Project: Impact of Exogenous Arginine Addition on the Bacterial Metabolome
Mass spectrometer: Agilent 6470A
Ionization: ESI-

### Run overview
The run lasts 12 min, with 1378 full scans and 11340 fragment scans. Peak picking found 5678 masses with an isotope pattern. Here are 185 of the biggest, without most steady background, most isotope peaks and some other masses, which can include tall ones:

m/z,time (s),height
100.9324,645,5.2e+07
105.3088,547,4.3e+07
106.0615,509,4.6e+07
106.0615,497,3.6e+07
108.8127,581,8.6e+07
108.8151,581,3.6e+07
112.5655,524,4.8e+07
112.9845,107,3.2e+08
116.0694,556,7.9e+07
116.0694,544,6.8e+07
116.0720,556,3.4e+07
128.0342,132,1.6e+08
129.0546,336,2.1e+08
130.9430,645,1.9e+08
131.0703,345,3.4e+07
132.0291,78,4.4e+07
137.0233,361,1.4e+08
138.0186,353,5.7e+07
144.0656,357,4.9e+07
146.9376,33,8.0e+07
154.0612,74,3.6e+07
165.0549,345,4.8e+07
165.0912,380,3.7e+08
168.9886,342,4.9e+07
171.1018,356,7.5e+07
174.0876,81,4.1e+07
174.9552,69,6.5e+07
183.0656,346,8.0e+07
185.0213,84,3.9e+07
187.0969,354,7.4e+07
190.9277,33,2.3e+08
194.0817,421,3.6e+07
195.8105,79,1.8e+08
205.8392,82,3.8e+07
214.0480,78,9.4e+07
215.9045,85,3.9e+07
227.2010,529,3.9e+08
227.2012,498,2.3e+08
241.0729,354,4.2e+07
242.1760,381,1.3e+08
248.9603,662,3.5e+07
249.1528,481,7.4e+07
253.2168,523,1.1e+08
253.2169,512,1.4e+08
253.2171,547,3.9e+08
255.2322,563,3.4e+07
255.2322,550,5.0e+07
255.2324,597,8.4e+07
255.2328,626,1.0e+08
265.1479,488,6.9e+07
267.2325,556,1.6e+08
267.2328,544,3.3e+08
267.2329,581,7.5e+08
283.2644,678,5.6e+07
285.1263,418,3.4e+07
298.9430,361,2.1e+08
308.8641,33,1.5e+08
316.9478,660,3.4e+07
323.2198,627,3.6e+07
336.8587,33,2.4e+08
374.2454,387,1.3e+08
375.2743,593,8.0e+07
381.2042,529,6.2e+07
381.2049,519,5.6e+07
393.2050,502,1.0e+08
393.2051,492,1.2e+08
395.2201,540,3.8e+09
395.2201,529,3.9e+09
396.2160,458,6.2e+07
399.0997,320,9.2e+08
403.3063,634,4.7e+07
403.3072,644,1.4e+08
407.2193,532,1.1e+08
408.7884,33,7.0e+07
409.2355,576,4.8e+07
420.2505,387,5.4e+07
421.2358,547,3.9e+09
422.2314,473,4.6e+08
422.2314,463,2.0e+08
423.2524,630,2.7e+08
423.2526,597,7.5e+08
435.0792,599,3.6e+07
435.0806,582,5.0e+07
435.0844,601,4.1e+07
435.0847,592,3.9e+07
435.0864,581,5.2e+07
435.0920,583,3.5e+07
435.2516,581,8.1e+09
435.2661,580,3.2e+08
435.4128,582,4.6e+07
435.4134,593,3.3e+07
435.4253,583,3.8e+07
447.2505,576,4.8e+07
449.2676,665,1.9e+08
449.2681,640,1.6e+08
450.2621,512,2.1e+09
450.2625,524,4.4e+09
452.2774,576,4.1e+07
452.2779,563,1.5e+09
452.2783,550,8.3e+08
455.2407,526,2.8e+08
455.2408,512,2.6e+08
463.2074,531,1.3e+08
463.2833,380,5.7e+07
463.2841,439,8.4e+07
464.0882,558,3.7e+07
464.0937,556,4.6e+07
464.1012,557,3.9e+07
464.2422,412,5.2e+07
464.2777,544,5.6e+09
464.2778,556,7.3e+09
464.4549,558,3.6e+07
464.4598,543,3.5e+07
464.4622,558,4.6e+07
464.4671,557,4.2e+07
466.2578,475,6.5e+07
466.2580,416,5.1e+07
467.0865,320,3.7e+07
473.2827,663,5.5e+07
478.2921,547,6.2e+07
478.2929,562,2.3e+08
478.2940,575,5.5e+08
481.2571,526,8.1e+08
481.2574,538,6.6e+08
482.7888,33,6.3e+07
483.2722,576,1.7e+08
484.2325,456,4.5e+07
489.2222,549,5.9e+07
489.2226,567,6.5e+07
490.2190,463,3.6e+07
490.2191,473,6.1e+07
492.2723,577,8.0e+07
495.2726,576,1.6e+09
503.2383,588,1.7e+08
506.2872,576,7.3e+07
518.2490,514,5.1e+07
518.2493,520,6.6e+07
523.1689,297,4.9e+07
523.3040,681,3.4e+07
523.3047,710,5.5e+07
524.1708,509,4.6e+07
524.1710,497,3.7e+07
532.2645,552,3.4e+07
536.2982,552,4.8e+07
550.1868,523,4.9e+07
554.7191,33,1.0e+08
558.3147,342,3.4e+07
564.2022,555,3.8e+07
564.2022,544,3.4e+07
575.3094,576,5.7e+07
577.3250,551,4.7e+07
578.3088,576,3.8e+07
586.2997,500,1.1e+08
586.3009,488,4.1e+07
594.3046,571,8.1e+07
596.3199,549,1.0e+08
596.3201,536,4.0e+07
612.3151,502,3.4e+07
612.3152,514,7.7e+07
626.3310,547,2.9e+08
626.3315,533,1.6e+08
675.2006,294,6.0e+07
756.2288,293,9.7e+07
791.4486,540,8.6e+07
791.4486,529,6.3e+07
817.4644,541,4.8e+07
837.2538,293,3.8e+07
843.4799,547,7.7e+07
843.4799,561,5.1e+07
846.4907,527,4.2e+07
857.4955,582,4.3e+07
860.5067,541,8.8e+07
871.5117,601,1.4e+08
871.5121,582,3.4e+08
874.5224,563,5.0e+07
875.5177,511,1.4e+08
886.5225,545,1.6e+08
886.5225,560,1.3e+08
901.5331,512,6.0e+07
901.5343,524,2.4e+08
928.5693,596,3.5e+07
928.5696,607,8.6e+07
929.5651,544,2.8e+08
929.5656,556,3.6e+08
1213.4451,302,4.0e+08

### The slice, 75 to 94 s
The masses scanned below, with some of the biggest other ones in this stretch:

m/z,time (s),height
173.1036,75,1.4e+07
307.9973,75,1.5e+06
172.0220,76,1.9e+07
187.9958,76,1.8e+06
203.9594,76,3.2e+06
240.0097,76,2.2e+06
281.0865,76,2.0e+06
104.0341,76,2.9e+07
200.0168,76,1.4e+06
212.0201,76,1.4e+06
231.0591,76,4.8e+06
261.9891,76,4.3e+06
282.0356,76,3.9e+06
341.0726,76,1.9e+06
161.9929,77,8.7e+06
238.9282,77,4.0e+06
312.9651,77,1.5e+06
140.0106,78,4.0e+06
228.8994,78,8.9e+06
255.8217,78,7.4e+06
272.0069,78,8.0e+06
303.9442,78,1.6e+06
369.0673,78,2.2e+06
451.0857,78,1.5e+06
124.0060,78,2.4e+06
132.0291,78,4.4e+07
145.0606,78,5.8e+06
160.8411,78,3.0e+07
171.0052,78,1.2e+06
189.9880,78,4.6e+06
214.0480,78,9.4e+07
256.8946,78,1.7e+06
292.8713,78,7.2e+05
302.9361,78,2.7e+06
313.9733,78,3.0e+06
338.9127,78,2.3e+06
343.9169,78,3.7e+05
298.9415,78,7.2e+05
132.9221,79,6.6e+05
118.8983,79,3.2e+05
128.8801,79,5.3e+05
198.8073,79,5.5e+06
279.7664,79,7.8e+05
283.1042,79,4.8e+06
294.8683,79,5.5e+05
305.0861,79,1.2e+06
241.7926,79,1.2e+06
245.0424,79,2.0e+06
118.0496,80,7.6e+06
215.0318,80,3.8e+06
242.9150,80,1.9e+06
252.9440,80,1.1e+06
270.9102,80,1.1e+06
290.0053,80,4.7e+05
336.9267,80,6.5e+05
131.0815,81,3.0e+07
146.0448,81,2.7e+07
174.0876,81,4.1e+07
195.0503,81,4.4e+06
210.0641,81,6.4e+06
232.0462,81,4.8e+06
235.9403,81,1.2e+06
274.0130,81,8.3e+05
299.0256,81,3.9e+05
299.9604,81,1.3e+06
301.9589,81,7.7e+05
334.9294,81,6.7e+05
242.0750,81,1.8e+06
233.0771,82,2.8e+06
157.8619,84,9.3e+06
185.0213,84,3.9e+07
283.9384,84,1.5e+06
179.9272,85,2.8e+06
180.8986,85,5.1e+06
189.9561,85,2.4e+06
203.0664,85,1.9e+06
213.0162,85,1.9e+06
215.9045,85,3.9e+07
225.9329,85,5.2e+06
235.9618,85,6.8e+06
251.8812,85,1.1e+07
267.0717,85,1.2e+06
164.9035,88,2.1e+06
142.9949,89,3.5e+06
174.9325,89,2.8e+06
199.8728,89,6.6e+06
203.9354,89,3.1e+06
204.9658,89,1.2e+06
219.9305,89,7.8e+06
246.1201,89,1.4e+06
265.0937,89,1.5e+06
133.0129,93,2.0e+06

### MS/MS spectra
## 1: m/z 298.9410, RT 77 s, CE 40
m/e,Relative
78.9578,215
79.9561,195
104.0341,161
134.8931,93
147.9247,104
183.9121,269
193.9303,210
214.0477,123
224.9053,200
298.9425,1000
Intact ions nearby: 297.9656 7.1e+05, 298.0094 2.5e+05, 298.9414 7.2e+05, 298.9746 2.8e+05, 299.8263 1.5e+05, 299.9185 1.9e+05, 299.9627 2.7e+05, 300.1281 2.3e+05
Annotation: Likely inorganic or metal-containing ion. (p = 0.65)

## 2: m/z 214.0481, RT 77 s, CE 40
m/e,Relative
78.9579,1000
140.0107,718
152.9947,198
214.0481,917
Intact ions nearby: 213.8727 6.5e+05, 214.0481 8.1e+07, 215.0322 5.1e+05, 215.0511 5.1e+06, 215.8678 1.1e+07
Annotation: The ion is C5H13NO6P-. (p = 1.00).
Fragment ions:
78.9579 O3P-
140.0107 C2H7NO4P- (loss of C3H6O2)
152.9947 C3H6O5P- (loss of C2H7NO)
214.0481 C5H13NO6P- precursor

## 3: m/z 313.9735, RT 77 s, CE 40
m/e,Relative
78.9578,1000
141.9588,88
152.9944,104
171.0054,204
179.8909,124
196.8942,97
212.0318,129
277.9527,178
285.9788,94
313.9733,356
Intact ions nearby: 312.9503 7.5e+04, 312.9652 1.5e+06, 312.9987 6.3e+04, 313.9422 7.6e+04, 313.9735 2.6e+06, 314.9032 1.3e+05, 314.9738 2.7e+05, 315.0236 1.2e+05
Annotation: Likely inorganic or metal-containing ion. (p = 0.80)

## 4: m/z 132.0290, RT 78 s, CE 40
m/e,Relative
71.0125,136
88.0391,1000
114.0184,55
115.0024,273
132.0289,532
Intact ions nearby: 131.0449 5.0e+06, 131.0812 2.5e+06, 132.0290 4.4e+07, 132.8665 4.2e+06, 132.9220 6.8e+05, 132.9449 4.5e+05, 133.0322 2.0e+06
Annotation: The ion is C4H6NO4-. (p = 1.00).
Fragment ions:
71.0125 C3H3O2- (loss of CH3NO2)
88.0391 C3H6NO2- (loss of CO2)
114.0184 C4H4NO3- (loss of H2O)
115.0024 C4H3O4- (loss of NH3)
132.0289 C4H6NO4- precursor

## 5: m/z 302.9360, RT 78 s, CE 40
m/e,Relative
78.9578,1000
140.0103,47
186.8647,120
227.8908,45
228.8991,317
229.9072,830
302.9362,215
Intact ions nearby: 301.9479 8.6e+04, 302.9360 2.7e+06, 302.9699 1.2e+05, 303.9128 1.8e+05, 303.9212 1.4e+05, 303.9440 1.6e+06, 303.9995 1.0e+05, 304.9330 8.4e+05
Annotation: Likely inorganic or metal-containing ion. (p = 0.80)

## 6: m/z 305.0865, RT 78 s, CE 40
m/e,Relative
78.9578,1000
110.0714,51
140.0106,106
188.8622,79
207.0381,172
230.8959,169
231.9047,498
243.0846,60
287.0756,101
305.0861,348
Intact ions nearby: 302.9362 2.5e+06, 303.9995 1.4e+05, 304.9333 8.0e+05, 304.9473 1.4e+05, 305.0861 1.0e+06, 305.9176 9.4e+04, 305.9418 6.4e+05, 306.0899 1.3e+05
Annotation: The ion is C11H14N4NaO5-. Another ion of the same compound would help confirm this. Some main peaks are unassigned, so the spectrum may be mixed. The spectrum may be mixed.

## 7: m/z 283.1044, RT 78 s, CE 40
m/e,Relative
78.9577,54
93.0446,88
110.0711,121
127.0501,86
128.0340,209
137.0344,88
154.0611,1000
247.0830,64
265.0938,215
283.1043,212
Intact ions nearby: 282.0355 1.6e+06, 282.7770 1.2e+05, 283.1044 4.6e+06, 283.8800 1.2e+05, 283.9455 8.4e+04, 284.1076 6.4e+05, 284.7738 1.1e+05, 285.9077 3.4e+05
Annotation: The ion is C11H15N4O5-. (p = 1.00). Class: Carboxylic acids and derivatives.
Fragment ions:
93.0446 C5H5N2-
110.0711 C5H8N3-
127.0501 C5H7N2O2-
128.0340 C5H6NO3-
137.0344 C6H5N2O2-
154.0611 C6H8N3O2-
247.0830 C11H11N4O3- (loss of 2 H2O)
265.0938 C11H13N4O4- (loss of H2O)
283.1043 C11H15N4O5- precursor

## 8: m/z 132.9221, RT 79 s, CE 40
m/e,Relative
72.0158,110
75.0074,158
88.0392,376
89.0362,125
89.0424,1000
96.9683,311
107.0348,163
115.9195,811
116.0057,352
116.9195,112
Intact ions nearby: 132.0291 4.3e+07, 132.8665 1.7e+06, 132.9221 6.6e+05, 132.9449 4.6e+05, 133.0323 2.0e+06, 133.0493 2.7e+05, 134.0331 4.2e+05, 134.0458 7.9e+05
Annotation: No formula scored well. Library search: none. The spectrum may be mixed.

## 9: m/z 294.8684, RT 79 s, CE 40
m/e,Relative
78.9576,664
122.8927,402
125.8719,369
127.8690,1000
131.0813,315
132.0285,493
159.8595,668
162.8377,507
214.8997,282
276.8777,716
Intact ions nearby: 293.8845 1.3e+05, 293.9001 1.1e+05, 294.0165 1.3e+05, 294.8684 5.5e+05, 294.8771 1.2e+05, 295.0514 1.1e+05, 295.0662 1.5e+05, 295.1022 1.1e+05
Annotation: Likely inorganic or metal-containing ion. (p = 0.65)

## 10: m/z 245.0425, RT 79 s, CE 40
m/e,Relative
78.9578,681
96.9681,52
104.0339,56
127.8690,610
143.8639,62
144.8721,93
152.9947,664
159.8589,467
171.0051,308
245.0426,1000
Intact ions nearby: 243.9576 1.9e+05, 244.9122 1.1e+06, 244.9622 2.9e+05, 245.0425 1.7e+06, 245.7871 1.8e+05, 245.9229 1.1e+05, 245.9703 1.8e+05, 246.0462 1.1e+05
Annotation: The ion is C6H14O8P-. (p = 0.96).
Fragment ions:
78.9578 O3P-
96.9681 H2O4P-
152.9947 C3H6O5P- (loss of C3H8O3)
171.0051 C3H8O6P- (loss of C3H6O2)
245.0426 C6H14O8P- precursor

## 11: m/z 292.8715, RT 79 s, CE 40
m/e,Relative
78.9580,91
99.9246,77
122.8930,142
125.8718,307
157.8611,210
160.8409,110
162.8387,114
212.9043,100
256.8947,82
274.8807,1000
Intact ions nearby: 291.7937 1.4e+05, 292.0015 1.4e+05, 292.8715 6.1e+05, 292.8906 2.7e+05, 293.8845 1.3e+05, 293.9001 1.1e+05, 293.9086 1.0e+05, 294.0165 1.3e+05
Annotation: Likely inorganic or metal-containing ion. (p = 0.65)

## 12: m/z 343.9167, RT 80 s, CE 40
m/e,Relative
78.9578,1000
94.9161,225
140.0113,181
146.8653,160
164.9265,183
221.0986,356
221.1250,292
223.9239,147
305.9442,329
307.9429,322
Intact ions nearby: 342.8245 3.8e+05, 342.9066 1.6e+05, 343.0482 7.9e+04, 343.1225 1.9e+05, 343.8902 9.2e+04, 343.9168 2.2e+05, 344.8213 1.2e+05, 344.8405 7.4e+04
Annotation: Likely inorganic or metal-containing ion. (p = 0.65)

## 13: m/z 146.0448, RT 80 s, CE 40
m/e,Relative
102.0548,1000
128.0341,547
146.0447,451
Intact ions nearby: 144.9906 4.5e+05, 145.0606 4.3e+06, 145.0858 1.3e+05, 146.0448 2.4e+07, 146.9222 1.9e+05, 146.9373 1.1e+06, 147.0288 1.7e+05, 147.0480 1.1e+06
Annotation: Ion formula probably C5H8NO4-. This spectrum alone may not be enough to confirm it. (p = 0.57).
Fragment ions:
102.0548 C4H8NO2- (loss of CO2)
128.0341 C5H6NO3- (loss of H2O)
146.0447 C5H8NO4- precursor

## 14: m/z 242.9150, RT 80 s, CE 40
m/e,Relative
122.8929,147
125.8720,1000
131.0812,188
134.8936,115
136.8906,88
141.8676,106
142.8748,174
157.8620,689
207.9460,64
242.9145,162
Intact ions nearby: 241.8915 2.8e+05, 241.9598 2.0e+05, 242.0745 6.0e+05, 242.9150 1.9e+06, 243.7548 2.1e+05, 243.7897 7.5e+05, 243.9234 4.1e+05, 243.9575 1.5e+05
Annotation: Likely inorganic or metal-containing ion. (p = 0.65)

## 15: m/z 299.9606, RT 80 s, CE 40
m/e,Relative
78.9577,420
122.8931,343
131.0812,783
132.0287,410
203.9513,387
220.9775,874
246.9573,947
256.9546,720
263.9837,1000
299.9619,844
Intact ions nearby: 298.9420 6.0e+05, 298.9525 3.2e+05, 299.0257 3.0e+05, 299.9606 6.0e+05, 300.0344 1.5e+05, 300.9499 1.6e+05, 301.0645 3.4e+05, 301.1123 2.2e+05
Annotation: Likely inorganic or metal-containing ion. (p = 0.65) The spectrum may be mixed.

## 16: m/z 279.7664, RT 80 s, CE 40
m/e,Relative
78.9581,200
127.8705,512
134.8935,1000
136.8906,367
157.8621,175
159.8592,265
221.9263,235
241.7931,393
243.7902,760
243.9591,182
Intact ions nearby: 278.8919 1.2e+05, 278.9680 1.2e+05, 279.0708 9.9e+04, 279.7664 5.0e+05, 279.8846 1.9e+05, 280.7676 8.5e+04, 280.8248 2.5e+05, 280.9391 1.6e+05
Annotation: Likely inorganic or metal-containing ion. (p = 0.65)

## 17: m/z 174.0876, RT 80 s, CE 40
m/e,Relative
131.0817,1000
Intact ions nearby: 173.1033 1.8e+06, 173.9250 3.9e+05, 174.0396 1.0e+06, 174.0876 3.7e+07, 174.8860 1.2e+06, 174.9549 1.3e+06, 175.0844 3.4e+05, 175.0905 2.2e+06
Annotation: Likely Citrulline, NC(=O)NCCCC(N)C(=O)O (C6H13N3O3, [M-H]-). (p = 0.75).
Chance of each structure for C6H13N3O3 [M-H]-:
Citrulline, NC(=O)NCCCC(N)C(=O)O, p=0.75
none of these, p=0.25
Fragment ions:
131.0817 C5H11N2O2- (loss of HNCO)

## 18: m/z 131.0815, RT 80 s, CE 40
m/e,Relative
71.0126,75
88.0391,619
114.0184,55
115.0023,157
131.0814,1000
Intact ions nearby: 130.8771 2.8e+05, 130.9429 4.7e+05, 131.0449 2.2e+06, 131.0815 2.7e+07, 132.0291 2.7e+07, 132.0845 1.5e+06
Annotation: Elutes with scan 17, whose fragments include this mass, so it may be a piece formed before the scan. Without that clue: Ion C5H11N2O2-, likely [M-H]- of C5H12N2O2; structure open. (p = 0.97).
Chance of each structure for C5H12N2O2 [M-H]-:
2-(1-aminoethylamino)propanoic acid, CC(N)NC(C)C(=O)O, p=0.46
2,4-diaminopentanoic acid, CC(N)CC(N)C(=O)O, p=0.10
Ornithine, NCCCC(N)C(=O)O, p=0.05
none of these, p=0.39
Fragment ions:
71.0126 C3H3O2- (loss of C2H8N2)
88.0391 C3H6NO2- (loss of C2H5N)
131.0814 C5H11N2O2- precursor

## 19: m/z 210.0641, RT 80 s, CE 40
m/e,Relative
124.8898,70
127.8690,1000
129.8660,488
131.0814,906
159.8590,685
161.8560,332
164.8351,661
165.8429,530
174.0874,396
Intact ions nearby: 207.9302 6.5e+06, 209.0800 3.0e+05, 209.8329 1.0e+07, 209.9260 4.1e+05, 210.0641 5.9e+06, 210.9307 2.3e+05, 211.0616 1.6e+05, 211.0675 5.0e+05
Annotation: Elutes with scan 17, and the two masses fit one molecule, C6H13N3O3, as [M-H]- there and [M+Cl]- here. The ion is then C6H13ClN3O3-.

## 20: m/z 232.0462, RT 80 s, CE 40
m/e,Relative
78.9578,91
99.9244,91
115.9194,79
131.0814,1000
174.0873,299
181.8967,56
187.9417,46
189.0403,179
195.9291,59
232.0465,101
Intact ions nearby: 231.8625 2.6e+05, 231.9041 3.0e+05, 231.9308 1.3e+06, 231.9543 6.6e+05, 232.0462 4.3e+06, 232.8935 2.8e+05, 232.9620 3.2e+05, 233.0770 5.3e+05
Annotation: Likely inorganic or metal-containing ion. (p = 0.65)

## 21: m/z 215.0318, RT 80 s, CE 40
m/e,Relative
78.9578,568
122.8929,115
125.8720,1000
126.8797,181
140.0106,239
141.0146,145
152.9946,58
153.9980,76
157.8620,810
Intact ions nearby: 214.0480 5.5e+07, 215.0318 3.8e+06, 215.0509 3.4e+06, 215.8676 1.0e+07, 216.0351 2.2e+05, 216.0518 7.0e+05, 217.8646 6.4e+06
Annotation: Ion C5H12O7P-, likely [M-H]- of C5H13O7P; structure open. Some main peaks are unassigned, so the spectrum may be mixed.

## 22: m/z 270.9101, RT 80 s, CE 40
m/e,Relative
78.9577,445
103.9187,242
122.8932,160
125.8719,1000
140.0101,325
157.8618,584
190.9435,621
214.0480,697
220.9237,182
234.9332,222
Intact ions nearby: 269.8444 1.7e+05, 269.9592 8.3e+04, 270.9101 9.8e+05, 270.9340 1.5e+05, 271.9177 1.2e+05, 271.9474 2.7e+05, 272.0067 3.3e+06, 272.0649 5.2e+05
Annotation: Likely inorganic or metal-containing ion. (p = 0.65)

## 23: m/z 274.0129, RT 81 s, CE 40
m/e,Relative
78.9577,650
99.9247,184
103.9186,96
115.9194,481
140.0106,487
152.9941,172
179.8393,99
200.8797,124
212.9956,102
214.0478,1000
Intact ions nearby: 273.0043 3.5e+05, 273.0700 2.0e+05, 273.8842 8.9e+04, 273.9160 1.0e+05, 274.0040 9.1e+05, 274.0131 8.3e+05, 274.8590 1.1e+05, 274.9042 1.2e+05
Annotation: No formula scored well. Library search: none. The spectrum may be mixed.

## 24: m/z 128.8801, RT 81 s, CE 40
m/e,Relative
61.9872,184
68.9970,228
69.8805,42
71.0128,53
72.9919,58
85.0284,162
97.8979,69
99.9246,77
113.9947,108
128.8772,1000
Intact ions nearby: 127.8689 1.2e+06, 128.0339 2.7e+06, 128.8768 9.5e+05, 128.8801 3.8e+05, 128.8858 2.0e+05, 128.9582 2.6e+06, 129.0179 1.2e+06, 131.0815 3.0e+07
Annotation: No formula scored well. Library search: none. The spectrum may be mixed.

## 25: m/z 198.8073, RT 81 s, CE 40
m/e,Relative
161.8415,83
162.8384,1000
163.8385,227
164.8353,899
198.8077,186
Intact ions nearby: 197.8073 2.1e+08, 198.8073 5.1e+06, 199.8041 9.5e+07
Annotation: Likely inorganic or metal-containing ion. (p = 0.80)

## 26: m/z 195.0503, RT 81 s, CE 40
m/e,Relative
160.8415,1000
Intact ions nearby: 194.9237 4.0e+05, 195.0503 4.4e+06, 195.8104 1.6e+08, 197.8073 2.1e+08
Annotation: Ion formula probably C6H11O7-. Some main peaks are unassigned, so the spectrum may be mixed.

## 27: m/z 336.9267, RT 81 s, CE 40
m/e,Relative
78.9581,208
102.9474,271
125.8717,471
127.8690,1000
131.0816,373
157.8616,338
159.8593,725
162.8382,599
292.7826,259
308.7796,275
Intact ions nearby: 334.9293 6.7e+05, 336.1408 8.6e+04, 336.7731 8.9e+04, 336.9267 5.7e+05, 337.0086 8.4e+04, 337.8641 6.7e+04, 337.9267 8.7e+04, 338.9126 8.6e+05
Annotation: Likely inorganic or metal-containing ion. (p = 0.65)

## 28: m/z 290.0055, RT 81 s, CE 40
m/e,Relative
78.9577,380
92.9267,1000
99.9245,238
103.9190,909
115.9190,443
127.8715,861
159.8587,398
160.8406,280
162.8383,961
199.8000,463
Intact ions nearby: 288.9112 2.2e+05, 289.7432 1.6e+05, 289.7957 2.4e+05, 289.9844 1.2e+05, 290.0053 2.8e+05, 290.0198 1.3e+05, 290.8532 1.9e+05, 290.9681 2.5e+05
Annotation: Likely inorganic or metal-containing ion. (p = 0.65) The spectrum may be mixed.

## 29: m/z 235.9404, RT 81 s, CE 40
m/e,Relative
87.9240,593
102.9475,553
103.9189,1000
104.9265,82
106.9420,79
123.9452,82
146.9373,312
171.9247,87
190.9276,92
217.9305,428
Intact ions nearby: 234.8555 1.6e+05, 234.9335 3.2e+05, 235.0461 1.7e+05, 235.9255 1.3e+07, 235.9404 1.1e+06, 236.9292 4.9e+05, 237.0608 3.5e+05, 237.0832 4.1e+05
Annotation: Likely inorganic or metal-containing ion. (p = 0.65) The spectrum may be mixed.

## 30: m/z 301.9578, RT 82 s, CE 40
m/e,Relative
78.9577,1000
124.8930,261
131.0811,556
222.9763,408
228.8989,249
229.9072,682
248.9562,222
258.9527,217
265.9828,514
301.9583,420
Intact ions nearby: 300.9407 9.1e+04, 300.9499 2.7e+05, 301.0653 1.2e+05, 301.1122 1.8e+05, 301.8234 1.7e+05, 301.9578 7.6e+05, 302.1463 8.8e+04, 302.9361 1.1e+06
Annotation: Likely inorganic or metal-containing ion. (p = 0.80)

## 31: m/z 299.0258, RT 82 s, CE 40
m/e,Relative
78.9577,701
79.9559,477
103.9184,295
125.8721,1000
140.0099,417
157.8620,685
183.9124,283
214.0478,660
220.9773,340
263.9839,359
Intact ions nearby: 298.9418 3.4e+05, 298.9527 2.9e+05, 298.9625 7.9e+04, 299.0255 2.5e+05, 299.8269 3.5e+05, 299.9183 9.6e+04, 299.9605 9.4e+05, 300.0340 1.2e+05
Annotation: Likely inorganic or metal-containing ion. (p = 0.65) The spectrum may be mixed.

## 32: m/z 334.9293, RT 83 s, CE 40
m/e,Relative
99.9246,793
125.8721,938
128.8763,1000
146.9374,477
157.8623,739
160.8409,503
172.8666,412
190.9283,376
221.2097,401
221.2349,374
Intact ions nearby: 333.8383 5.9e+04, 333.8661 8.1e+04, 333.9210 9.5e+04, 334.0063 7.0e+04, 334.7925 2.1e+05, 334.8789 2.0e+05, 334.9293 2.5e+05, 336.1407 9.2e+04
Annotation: Likely inorganic or metal-containing ion. (p = 0.65) The spectrum may be mixed.

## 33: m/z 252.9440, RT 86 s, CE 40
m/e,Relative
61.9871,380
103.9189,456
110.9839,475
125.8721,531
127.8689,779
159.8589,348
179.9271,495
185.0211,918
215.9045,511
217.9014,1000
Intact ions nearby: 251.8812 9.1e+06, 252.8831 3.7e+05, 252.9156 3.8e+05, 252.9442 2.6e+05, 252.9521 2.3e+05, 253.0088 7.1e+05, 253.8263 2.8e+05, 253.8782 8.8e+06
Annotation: Likely inorganic or metal-containing ion. (p = 0.65) The spectrum may be mixed.

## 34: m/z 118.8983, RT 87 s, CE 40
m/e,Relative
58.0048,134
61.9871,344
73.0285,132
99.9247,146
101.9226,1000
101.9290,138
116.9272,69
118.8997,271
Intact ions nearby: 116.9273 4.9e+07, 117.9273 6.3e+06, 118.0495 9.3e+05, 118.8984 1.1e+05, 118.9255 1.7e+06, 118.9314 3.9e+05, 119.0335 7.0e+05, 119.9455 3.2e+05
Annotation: Likely inorganic or metal-containing ion. (p = 0.65) The spectrum may be mixed.

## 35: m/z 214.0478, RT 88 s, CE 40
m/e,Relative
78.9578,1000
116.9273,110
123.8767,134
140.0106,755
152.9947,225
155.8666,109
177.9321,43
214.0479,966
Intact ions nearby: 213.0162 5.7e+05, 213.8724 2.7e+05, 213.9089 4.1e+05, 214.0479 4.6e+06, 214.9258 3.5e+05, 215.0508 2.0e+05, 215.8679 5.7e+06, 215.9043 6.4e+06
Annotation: The ion is C5H13NO6P-. (p = 1.00). Class: Glycerophospholipids.
Fragment ions:
78.9578 O3P-
140.0106 C2H7NO4P- (loss of C3H6O2)
152.9947 C3H6O5P- (loss of C2H7NO)
214.0479 C5H13NO6P- precursor

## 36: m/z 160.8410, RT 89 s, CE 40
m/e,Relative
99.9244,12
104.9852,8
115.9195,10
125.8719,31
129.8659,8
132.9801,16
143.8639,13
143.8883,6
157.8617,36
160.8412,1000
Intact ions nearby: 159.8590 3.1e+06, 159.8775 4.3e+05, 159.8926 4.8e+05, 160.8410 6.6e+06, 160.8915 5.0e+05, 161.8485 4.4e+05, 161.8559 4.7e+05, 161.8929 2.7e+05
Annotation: Likely inorganic or metal-containing ion. (p = 0.80)

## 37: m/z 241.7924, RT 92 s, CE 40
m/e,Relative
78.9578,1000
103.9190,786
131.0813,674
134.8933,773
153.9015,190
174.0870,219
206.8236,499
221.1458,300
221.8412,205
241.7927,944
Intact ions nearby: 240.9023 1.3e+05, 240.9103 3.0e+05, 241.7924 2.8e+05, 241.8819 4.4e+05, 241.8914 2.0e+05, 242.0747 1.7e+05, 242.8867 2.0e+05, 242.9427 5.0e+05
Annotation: Likely inorganic or metal-containing ion. (p = 0.65) The spectrum may be mixed.

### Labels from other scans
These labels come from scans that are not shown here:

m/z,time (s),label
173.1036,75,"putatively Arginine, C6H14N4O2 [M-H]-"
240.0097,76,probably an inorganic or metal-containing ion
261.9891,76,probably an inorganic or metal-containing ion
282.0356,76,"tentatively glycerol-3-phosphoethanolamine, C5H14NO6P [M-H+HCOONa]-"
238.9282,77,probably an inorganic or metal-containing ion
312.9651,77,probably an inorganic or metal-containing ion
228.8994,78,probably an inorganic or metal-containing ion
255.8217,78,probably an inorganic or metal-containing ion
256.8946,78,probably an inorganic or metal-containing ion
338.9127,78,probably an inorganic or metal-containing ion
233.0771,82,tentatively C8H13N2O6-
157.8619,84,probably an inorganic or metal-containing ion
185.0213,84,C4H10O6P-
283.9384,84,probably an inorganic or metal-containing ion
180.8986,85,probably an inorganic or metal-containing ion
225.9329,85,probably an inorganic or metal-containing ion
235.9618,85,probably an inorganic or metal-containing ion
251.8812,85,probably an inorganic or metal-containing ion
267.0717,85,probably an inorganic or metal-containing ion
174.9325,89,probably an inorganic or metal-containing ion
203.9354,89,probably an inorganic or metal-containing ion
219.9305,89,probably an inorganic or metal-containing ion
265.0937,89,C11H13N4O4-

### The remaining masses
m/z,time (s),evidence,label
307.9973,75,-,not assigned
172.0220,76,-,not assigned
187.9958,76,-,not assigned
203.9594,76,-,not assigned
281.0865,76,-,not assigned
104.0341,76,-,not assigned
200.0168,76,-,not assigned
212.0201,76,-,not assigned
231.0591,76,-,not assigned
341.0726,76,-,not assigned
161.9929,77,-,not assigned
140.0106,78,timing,probably an in-source fragment of the molecule that gives 214.0480 (C5H13NO6P-)
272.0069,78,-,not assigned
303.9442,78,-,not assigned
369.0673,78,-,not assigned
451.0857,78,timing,probably [2M+Na-2H]- of the molecule that gives 282.0356 (tentatively glycerol-3-phosphoethanolamine)
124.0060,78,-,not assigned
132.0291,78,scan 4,C4H6NO4-
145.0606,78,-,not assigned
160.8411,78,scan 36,probably an inorganic or metal-containing ion
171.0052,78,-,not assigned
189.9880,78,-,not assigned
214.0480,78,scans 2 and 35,C5H13NO6P-
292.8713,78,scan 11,probably an inorganic or metal-containing ion
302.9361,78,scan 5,probably an inorganic or metal-containing ion
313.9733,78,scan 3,probably an inorganic or metal-containing ion
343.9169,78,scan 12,probably an inorganic or metal-containing ion
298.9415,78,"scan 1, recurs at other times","probably an inorganic or metal-containing ion (perhaps background, or a peak's tail)"
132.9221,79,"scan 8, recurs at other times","not assigned (perhaps background, or a peak's tail)"
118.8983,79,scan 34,probably an inorganic or metal-containing ion
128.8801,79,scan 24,not assigned
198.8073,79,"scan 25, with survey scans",probably an isotope peak of 197.8074
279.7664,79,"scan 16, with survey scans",probably an isotope peak of 277.7693
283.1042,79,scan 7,C11H15N4O5-
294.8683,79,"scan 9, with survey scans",probably an isotope peak of 292.8713
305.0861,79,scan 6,probably C11H14N4NaO5- (the spectrum may be mixed)
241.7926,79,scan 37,probably an inorganic or metal-containing ion
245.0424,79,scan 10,C6H14O8P-
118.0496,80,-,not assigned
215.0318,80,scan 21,probably C5H13O7P [M-H]- (the spectrum may be mixed)
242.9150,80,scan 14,probably an inorganic or metal-containing ion
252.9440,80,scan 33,probably an inorganic or metal-containing ion
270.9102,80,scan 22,probably an inorganic or metal-containing ion
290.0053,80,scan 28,probably an inorganic or metal-containing ion
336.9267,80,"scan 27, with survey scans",probably an isotope peak of 334.9294
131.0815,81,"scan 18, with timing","C5H11N2O2-, probably an in-source fragment of the molecule that gives 174.0876 (likely Citrulline)"
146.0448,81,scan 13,tentatively C5H8NO4-
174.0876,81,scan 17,"likely Citrulline, C6H13N3O3 [M-H]-"
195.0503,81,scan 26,tentatively C6H11O7- (the spectrum may be mixed)
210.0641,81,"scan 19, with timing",probably [M+Cl]- of the molecule that gives 174.0876 (likely Citrulline)
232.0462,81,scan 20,probably an inorganic or metal-containing ion
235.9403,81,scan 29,probably an inorganic or metal-containing ion
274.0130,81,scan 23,not assigned
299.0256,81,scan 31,probably an inorganic or metal-containing ion
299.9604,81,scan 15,probably an inorganic or metal-containing ion
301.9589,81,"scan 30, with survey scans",probably an isotope peak of 299.9604
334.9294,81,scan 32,probably an inorganic or metal-containing ion
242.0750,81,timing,probably [M-H+HCOONa]- of the molecule that gives 174.0876 (likely Citrulline)
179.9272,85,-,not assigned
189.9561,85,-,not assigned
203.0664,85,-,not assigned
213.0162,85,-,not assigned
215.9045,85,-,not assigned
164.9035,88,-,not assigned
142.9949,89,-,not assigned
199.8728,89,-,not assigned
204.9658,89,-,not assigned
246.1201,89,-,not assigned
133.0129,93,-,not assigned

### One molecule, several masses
- At 76 s, 2 masses probably come from one molecule, tentatively glycerol-3-phosphoethanolamine (C5H14NO6P): 282.0356 [M-H+HCOONa]- and 451.0857 [2M+Na-2H]-.
- At 81 s, 4 masses probably come from one molecule, likely Citrulline (C6H13N3O3): 174.0876 [M-H]-, 210.0641 [M+Cl]-, 242.0750 [M-H+HCOONa]- and 131.0815 fragment.